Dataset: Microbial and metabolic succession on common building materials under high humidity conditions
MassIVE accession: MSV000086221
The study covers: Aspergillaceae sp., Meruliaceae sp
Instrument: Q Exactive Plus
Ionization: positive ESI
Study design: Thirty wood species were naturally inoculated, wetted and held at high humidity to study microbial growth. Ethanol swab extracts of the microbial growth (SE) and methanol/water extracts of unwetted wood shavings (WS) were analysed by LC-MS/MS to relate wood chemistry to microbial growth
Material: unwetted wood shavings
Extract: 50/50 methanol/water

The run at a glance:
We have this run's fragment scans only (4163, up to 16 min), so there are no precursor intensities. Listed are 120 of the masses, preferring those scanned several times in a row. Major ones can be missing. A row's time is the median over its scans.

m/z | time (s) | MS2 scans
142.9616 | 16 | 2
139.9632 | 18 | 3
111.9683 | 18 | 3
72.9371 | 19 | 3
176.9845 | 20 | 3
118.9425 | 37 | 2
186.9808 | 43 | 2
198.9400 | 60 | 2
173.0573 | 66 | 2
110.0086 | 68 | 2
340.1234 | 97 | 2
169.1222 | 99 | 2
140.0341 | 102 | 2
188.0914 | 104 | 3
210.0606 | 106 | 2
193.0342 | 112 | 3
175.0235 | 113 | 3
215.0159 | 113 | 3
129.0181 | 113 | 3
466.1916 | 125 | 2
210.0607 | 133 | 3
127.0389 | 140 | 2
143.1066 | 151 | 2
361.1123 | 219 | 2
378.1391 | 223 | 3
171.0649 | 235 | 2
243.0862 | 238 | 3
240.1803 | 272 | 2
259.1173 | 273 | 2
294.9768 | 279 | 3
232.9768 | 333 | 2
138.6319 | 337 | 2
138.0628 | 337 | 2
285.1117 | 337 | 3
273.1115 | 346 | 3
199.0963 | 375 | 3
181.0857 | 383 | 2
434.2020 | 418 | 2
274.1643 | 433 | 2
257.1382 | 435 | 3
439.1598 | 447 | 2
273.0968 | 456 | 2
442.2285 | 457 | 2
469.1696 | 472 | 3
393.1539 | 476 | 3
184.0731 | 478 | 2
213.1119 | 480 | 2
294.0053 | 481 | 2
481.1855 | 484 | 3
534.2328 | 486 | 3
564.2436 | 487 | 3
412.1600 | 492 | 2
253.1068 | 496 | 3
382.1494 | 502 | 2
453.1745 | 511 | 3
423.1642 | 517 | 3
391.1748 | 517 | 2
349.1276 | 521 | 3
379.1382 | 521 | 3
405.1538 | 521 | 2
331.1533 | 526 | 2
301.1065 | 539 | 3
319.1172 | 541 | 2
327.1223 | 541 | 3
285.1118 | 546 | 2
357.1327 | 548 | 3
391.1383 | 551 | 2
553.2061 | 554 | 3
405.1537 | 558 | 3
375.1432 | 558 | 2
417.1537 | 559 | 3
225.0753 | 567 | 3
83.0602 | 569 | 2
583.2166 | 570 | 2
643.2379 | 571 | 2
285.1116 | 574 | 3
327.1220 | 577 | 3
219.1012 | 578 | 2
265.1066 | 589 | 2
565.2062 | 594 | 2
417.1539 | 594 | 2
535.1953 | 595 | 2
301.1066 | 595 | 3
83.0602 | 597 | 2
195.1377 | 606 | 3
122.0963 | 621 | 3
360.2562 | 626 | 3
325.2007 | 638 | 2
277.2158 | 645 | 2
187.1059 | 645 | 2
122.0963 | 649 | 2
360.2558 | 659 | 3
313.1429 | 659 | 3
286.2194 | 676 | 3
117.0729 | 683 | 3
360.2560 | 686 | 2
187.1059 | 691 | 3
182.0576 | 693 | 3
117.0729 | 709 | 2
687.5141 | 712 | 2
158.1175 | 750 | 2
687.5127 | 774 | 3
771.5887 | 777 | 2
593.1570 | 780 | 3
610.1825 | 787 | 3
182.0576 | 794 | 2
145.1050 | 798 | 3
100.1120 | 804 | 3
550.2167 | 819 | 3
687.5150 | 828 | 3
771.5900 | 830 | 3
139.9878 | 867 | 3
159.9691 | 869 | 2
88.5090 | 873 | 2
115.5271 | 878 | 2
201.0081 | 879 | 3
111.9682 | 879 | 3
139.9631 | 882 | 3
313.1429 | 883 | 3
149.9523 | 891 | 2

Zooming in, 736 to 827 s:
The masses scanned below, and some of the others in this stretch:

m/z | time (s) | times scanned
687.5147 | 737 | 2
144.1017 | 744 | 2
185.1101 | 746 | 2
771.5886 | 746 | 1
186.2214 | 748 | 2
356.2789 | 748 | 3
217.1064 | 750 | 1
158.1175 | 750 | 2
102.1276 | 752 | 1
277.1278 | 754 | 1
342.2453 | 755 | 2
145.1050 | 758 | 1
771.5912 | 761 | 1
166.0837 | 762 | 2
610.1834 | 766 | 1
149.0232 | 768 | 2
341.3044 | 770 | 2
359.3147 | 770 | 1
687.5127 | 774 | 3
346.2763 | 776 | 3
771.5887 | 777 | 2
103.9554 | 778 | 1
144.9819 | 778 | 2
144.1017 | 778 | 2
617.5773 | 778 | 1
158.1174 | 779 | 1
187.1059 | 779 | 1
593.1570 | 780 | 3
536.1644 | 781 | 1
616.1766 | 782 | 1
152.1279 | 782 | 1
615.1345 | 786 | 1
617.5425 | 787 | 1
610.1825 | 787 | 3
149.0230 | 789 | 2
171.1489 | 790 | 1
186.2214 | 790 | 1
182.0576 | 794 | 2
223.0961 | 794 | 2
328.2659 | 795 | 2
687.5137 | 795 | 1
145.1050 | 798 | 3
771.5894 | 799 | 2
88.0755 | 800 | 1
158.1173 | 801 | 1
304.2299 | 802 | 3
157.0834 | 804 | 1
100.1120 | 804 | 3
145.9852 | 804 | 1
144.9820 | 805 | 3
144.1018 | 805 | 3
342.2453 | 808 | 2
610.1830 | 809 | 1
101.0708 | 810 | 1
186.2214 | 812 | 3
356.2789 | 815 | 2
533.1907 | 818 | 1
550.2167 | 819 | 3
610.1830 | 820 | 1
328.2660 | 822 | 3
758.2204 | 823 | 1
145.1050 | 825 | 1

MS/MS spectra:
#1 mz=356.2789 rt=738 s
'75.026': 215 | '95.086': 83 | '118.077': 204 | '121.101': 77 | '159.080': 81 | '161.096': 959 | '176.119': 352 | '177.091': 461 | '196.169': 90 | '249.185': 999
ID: Tentative composition C20H38NO4+.
Assigned peaks:
- 95.086 C7H11+
- 118.077 C9H10+•
- 121.101 C9H13+
- 159.080 C11H11O+
- 161.096 C11H13O+
- 176.119 C12H16O+•
- 177.091 C11H13O2+
- 196.169 C12H22NO+

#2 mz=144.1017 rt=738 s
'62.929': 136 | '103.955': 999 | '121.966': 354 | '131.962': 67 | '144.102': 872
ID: Tentative composition C7H14NO2+. Some main peaks are unassigned, so the spectrum may be mixed.

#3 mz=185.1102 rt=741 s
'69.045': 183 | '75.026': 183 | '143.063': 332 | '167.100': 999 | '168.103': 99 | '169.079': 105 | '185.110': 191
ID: Losses from the precursor: H2O to 167.100, C3H6 to 143.063. By mass alone: 69.045 C3H5N2+.

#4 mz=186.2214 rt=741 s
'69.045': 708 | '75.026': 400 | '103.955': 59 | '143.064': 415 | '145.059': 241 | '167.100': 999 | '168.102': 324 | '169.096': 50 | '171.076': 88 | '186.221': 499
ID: Tentative composition C12H28N+. The call may need more than this one scan. Some main peaks are unassigned, so the spectrum may be mixed.

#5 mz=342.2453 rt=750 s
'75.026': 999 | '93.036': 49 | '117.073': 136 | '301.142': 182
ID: Tentative formulas, best first: C19H36NO2S+ 0.61. The first would be C19H35NO2S as [M+H]+. Assuming C19H36NO2S+: fragment formulas: 117.073 C6H13S+, 93.036 C3H9OS+, 75.026 C3H7S+.

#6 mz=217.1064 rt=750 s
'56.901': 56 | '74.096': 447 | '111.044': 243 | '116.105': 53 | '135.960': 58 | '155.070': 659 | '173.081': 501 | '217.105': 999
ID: By mass alone: 155.070 C8H11O3+, 111.044 C6H7O2+, 74.096 C4H12N+.

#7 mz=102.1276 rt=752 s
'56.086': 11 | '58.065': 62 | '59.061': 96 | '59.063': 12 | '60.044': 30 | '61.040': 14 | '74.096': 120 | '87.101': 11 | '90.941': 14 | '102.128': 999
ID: [M+H]+ of C6H15N; best candidate, uncertain: Triethylamine, CCN(CC)CC. Likely class: Organonitrogen compounds. This scan alone may not settle the call.
Chance of each structure for C6H15N [M+H]+:
- Triethylamine, CCN(CC)CC (0.56)
- hexylamine, CCCCCCN (0.03)
- other (0.41)
Assigned peaks:
- 58.065 C3H8N+ (C3H8 lost)
- 74.096 C4H12N+ (C2H4 lost)
- 102.128 C6H16N+ (precursor)

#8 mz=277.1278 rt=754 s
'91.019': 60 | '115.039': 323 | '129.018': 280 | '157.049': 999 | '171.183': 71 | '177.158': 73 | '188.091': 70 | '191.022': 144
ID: [M+H]+ of C12H20O7; best candidate, uncertain: Triethyl citrate, CCOC(=O)CC(O)(CC(=O)OCC)C(=O)OCC. Likely class: Carboxylic acids and derivatives.
Chance of each structure for C12H20O7 [M+H]+:
- Triethyl citrate, CCOC(=O)CC(O)(CC(=O)OCC)C(=O)OCC (0.65)
- diethyl 3-hydroxy-3-(2-methoxyacetyl)pentanedioate, CCOC(=O)CC(O)(CC(=O)OCC)C(=O)COC (0.04)
- other (0.31)
Assigned peaks:
- 115.039 C5H7O3+
- 129.018 C5H5O4+
- 157.049 C7H9O4+

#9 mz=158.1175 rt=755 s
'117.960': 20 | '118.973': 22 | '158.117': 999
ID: Tentative composition C8H16NO2+. This scan alone may not settle the call.

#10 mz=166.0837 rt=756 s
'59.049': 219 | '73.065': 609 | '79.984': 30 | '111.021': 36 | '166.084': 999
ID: C7H13NNaO2+; most likely C7H13NO2 as [M+Na]+. No structure assigned. Another ion of the same compound would help confirm this.
Assigned peaks:
- 59.049 C3H7O+
- 73.065 C4H9O+ (C3H4NNaO lost)
- 166.084 C7H13NNaO2+ (precursor)

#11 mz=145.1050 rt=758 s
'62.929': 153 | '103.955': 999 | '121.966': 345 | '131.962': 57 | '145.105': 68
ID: Tentative composition C7H14NO2+. What was isolated is the M+1 isotope of that ion.

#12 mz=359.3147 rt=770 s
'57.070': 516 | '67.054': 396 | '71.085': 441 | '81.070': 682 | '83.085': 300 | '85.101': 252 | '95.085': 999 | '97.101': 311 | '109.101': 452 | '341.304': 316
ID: [M+H]+ of MG 18:0, C21H42O4; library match, given at the level the spectrum supports. Compound class: monoacylglycerol.
Assigned peaks:
- 57.070 C4H9+
- 67.054 C5H7+
- 71.085 C5H11+
- 81.070 C6H9+
- 83.085 C6H11+
- 85.101 C6H13+
- 95.085 C7H11+
- 97.101 C7H13+
- 109.101 C8H13+
- 341.304 C21H41O3+ (H2O lost)

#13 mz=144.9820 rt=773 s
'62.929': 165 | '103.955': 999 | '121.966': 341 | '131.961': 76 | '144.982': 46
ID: Likely inorganic or metal-containing ion.

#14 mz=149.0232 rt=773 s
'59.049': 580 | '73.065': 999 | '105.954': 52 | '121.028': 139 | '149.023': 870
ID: Tentative composition C8H5O3+. This scan alone may not settle the call. Some main peaks are unassigned, so the spectrum may be mixed.

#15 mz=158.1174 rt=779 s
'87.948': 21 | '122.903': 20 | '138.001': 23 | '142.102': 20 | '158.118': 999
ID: Ion formula C8H16NO2+; adduct and structure open.

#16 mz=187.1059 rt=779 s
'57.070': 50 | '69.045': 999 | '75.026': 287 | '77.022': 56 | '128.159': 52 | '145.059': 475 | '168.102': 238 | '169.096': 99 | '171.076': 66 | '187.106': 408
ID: Losses from the precursor: C3H6 to 145.059. By mass alone: 171.076 C7H11N2O3+, 69.045 C3H5N2+, 57.070 C4H9+.

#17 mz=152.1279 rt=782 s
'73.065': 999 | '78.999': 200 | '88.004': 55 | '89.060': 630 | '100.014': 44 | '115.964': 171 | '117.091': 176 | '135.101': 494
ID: [M+NH4]+ of C6H14O3; best candidate, uncertain: 2-(2-Ethoxyethoxy)ethanol, CCOCCOCCO. Likely class: Organooxygen compounds.
Chance of each structure for C6H14O3 [M+NH4]+:
- 2-(2-Ethoxyethoxy)ethanol, CCOCCOCCO (0.64)
- other (0.36)
Assigned peaks:
- 73.065 C4H9O+
- 89.060 C4H9O2+
- 117.091 C6H13O2+ (H2O + NH3 lost)
- 135.101 C6H15O3+ (NH3 lost)

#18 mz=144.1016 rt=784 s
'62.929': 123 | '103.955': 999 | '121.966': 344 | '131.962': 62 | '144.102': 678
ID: Tentative composition C7H14NO2+. Some main peaks are unassigned, so the spectrum may be mixed.

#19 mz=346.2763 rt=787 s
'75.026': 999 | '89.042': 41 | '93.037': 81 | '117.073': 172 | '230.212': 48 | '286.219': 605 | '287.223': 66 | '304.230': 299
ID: Losses from the precursor: C3H6 to 304.230. Tentative formulas, best first: C19H40NO2S+ 0.62. The first would be C19H39NO2S as [M+H]+. Assuming C19H40NO2S+: peaks explained: 304.230 C16H34NO2S+, 286.219 C16H32NOS+, 230.212 C13H28NO2+, 117.073 C6H13S+, 93.037 C3H9OS+, 89.042 C4H9S+, 75.026 C3H7S+.

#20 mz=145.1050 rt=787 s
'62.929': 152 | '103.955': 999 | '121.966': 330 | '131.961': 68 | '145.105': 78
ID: Tentative composition C7H14NO2+. What was isolated is the M+1 isotope of that ion.

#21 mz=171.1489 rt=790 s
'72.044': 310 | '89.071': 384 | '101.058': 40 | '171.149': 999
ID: Tentatively 3-Cyclohexyl-1,1-dimethylurea, CN(C)C(=O)NC1CCCCC1 or a related isomer (C9H18N2O, [M+H]+).
Chance of each structure for C9H18N2O [M+H]+:
- 3-Cyclohexyl-1,1-dimethylurea, CN(C)C(=O)NC1CCCCC1 (0.33)
- other (0.67)
Assigned peaks:
- 72.044 C3H6NO+ (C6H13N lost)
- 89.071 C3H9N2O+ (C6H10 lost)
- 171.149 C9H19N2O+ (precursor)

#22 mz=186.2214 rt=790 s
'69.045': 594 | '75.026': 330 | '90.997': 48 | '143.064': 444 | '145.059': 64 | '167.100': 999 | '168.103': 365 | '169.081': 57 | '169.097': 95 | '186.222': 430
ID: Tentative composition C12H28N+. This scan alone may not settle the call. Some main peaks are unassigned, so the spectrum may be mixed.

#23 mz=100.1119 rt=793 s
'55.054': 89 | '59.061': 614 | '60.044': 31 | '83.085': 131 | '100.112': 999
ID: Ion formula C6H14N+; adduct and structure open.

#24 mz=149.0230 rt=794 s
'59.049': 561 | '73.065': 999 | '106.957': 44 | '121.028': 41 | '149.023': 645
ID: Ion formula C8H5O3+; adduct and structure open. This scan alone may not settle the call. Some main peaks are unassigned, so the spectrum may be mixed.

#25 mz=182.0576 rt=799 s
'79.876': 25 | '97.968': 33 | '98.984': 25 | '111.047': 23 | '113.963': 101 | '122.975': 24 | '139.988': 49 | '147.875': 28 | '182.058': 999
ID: Likely inorganic or metal-containing ion. This scan alone may not settle the call.

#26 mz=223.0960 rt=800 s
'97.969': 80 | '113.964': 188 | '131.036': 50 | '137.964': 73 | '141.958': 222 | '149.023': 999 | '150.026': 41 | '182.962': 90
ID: [M+H]+ of C12H14O4; best candidate, uncertain: Diethyl phthalate, CCOC(=O)c1ccccc1C(=O)OCC.
Chance of each structure for C12H14O4 [M+H]+:
- Diethyl phthalate, CCOC(=O)c1ccccc1C(=O)OCC (0.63)
- other (0.37)
Assigned peaks:
- 149.023 C8H5O3+ (C4H10O lost)

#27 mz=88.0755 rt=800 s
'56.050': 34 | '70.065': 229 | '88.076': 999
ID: C4H10NO+; most likely C4H9NO as [M+H]+. No structure assigned. This scan alone may not settle the call.
Chance of each structure for C4H9NO [M+H]+:
- 2-(1-Aziridinyl)ethanol, OCCN1CC1 (0.31)
- 1-(methylamino)prop-2-en-1-ol, C=CC(O)NC (0.07)
- 2-ethylaziridin-2-ol, CCC1(O)CN1 (0.07)
- other (0.55)
Assigned peaks:
- 56.050 C3H6N+ (CH4O lost)
- 70.065 C4H8N+ (H2O lost)
- 88.076 C4H10NO+ (precursor)

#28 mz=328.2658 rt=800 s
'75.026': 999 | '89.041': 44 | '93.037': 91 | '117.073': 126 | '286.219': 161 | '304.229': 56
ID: Losses from the precursor: C3H6 to 286.219. Tentative formulas, best first: C19H38NOS+ 0.31.

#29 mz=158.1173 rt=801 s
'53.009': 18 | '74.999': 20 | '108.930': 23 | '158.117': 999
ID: Ion formula C8H16NO2+; adduct and structure open.

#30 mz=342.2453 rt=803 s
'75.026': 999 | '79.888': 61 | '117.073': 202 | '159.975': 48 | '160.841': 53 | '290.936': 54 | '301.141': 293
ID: Tentative formulas, best first: C19H36NO2S+ 0.30.

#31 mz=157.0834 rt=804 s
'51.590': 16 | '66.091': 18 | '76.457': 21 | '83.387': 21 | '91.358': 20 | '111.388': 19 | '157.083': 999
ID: Ion formula C6H14NaO3+; adduct and structure open. Another ion of the same compound would help confirm this.

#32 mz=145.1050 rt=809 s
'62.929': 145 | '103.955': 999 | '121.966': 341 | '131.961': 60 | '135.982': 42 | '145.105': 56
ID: Tentative composition C7H14NO2+. What was isolated is the M+1 isotope of that ion.

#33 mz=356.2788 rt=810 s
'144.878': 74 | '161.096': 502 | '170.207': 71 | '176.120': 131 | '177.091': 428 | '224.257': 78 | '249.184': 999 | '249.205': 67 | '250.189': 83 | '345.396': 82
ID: Tentative formulas, best first: C20H38NO4+ 0.53. Assuming C20H38NO4+: assigned ions: 249.205 C13H29O4+, 177.091 C11H13O2+, 161.096 C11H13O+.

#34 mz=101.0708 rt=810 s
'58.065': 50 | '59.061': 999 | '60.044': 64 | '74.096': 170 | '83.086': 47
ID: C4H9N2O+; most likely C4H8N2O as [M+H]+. No structure assigned.
Chance of each structure for C4H8N2O [M+H]+:
- CC(=O)N(C)C=N (in silico) (0.20)
- other (0.80)
Assigned peaks:
- 58.065 C3H8N+ (HNCO lost)
- 59.061 C2H7N2+ (C2H2O lost)
- 60.044 C2H6NO+ (C2H3N lost)

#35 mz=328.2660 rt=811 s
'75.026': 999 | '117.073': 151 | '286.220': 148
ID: Losses from the precursor: C3H6 to 286.220. Tentative formulas, best first: C19H38NOS+ 0.59. The first would be C19H37NOS as [M+H]+. Assuming C19H38NOS+: peaks explained: 286.220 C16H32NOS+, 117.073 C6H13S+, 75.026 C3H7S+.

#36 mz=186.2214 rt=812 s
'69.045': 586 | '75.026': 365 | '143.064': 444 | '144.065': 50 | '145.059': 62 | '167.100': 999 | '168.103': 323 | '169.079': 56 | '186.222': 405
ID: Tentative composition C12H28N+. Some main peaks are unassigned, so the spectrum may be mixed.

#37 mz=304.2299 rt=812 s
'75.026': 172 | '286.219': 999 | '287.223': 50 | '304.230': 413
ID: Tentative composition C16H34NO2S+. This scan alone may not settle the call.
Chance of each structure for C16H33NO2S [M+H]+:
- 4-[[methyl(9-sulfanylnonyl)amino]methyl]oxan-4-ol, CN(CCCCCCCCCS)CC1(O)CCOCC1 (0.27)
- other (0.73)
Assigned peaks:
- 75.026 C3H7S+
- 286.219 C16H32NOS+ (H2O lost)
- 304.230 C16H34NO2S+ (precursor)

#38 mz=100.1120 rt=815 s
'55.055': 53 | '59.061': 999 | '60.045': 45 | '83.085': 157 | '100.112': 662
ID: Ion formula C6H14N+; adduct and structure open.

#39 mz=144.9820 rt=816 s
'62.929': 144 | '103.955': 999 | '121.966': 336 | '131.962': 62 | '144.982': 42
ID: Likely inorganic or metal-containing ion.

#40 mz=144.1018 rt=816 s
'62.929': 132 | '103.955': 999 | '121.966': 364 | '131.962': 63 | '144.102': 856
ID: Tentative composition C7H14NO2+. Some main peaks are unassigned, so the spectrum may be mixed.

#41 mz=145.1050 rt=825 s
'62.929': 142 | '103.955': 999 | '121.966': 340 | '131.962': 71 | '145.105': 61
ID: Tentative composition C7H14NO2+. What was isolated is the M+1 isotope of that ion.

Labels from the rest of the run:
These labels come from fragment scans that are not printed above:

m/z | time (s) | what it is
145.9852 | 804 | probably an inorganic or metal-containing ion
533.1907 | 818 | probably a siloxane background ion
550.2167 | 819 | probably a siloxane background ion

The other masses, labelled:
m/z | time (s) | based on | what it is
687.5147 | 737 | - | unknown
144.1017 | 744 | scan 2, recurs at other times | tentatively C7H14NO2+ (the spectrum may be mixed) (perhaps background, or a peak's tail)
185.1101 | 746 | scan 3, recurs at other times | unknown (perhaps background, or a peak's tail)
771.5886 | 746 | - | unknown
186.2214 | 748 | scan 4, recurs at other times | tentatively C12H28N+ (the spectrum may be mixed) (perhaps background, or a peak's tail)
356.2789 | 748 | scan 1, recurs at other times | tentatively C20H38NO4+ (perhaps background, or a peak's tail)
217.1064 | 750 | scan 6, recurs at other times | unknown (perhaps background, or a peak's tail)
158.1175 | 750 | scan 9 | tentatively C8H16NO2+
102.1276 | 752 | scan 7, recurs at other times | tentatively Triethylamine, C6H15N [M+H]+, usually a lab contaminant (perhaps background, or a peak's tail)
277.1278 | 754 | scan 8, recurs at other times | tentatively Triethyl citrate, C12H20O7 [M+H]+, usually a lab contaminant (perhaps background, or a peak's tail)
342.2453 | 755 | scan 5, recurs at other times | unknown (perhaps background, or a peak's tail)
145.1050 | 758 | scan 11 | perhaps an isotope peak of C7H14NO2+
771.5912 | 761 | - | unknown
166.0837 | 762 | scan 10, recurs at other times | probably C7H13NO2 [M+Na]+ (perhaps background, or a peak's tail)
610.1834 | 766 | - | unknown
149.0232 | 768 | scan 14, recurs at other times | tentatively C8H5O3+ (the spectrum may be mixed) (perhaps background, or a peak's tail)
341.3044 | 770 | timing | probably [M+H-H2O]+ of the molecule that gives 359.3147 (putatively MG 18:0)
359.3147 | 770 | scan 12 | putatively MG 18:0, C21H42O4 [M+H]+
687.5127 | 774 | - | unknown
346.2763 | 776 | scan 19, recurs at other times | unknown (perhaps background, or a peak's tail)
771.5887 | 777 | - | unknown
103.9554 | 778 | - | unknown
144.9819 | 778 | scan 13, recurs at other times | probably an inorganic or metal-containing ion (perhaps background, or a peak's tail)
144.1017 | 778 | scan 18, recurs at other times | tentatively C7H14NO2+ (the spectrum may be mixed) (perhaps background, or a peak's tail)
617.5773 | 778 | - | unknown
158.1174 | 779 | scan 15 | probably C8H16NO2+
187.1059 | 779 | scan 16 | unknown
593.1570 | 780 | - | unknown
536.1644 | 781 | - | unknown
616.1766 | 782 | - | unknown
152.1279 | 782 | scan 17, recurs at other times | tentatively 2-(2-Ethoxyethoxy)ethanol, C6H14O3 [M+NH4]+, usually a lab contaminant (perhaps background, or a peak's tail)
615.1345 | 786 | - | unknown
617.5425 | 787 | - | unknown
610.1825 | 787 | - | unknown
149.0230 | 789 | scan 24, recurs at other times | probably C8H5O3+ (the spectrum may be mixed) (perhaps background, or a peak's tail)
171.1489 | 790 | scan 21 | tentatively 3-Cyclohexyl-1,1-dimethylurea or an isomer, C9H18N2O [M+H]+
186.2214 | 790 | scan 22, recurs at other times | tentatively C12H28N+ (the spectrum may be mixed) (perhaps background, or a peak's tail)
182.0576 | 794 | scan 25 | probably an inorganic or metal-containing ion
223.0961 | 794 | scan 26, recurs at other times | tentatively Diethyl phthalate, C12H14O4 [M+H]+, usually a lab contaminant (perhaps background, or a peak's tail)
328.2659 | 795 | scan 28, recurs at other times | unknown (perhaps background, or a peak's tail)
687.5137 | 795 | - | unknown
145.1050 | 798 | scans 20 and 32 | perhaps an isotope peak of C7H14NO2+
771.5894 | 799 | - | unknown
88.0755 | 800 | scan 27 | probably C4H9NO [M+H]+
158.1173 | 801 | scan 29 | probably C8H16NO2+
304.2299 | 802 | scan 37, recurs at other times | tentatively C16H34NO2S+ (perhaps background, or a peak's tail)
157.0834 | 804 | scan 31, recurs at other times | probably C6H14NaO3+ (perhaps background, or a peak's tail)
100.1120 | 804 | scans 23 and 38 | probably C6H14N+
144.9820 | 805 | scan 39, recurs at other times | probably an inorganic or metal-containing ion (perhaps background, or a peak's tail)
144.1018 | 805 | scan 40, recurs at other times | tentatively C7H14NO2+ (the spectrum may be mixed) (perhaps background, or a peak's tail)
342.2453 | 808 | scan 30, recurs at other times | unknown (perhaps background, or a peak's tail)
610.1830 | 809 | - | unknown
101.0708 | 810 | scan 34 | probably C4H8N2O [M+H]+
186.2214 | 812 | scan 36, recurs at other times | tentatively C12H28N+ (the spectrum may be mixed) (perhaps background, or a peak's tail)
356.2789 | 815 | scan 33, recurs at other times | unknown (perhaps background, or a peak's tail)
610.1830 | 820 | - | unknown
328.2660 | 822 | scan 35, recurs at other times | unknown (perhaps background, or a peak's tail)
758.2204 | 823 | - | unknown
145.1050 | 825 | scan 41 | perhaps an isotope peak of C7H14NO2+

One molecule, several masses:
- At 770 s, 2 masses probably come from one molecule, putatively MG 18:0 (C21H42O4): 359.3147 [M+H]+ and 341.3044 [M+H-H2O]+.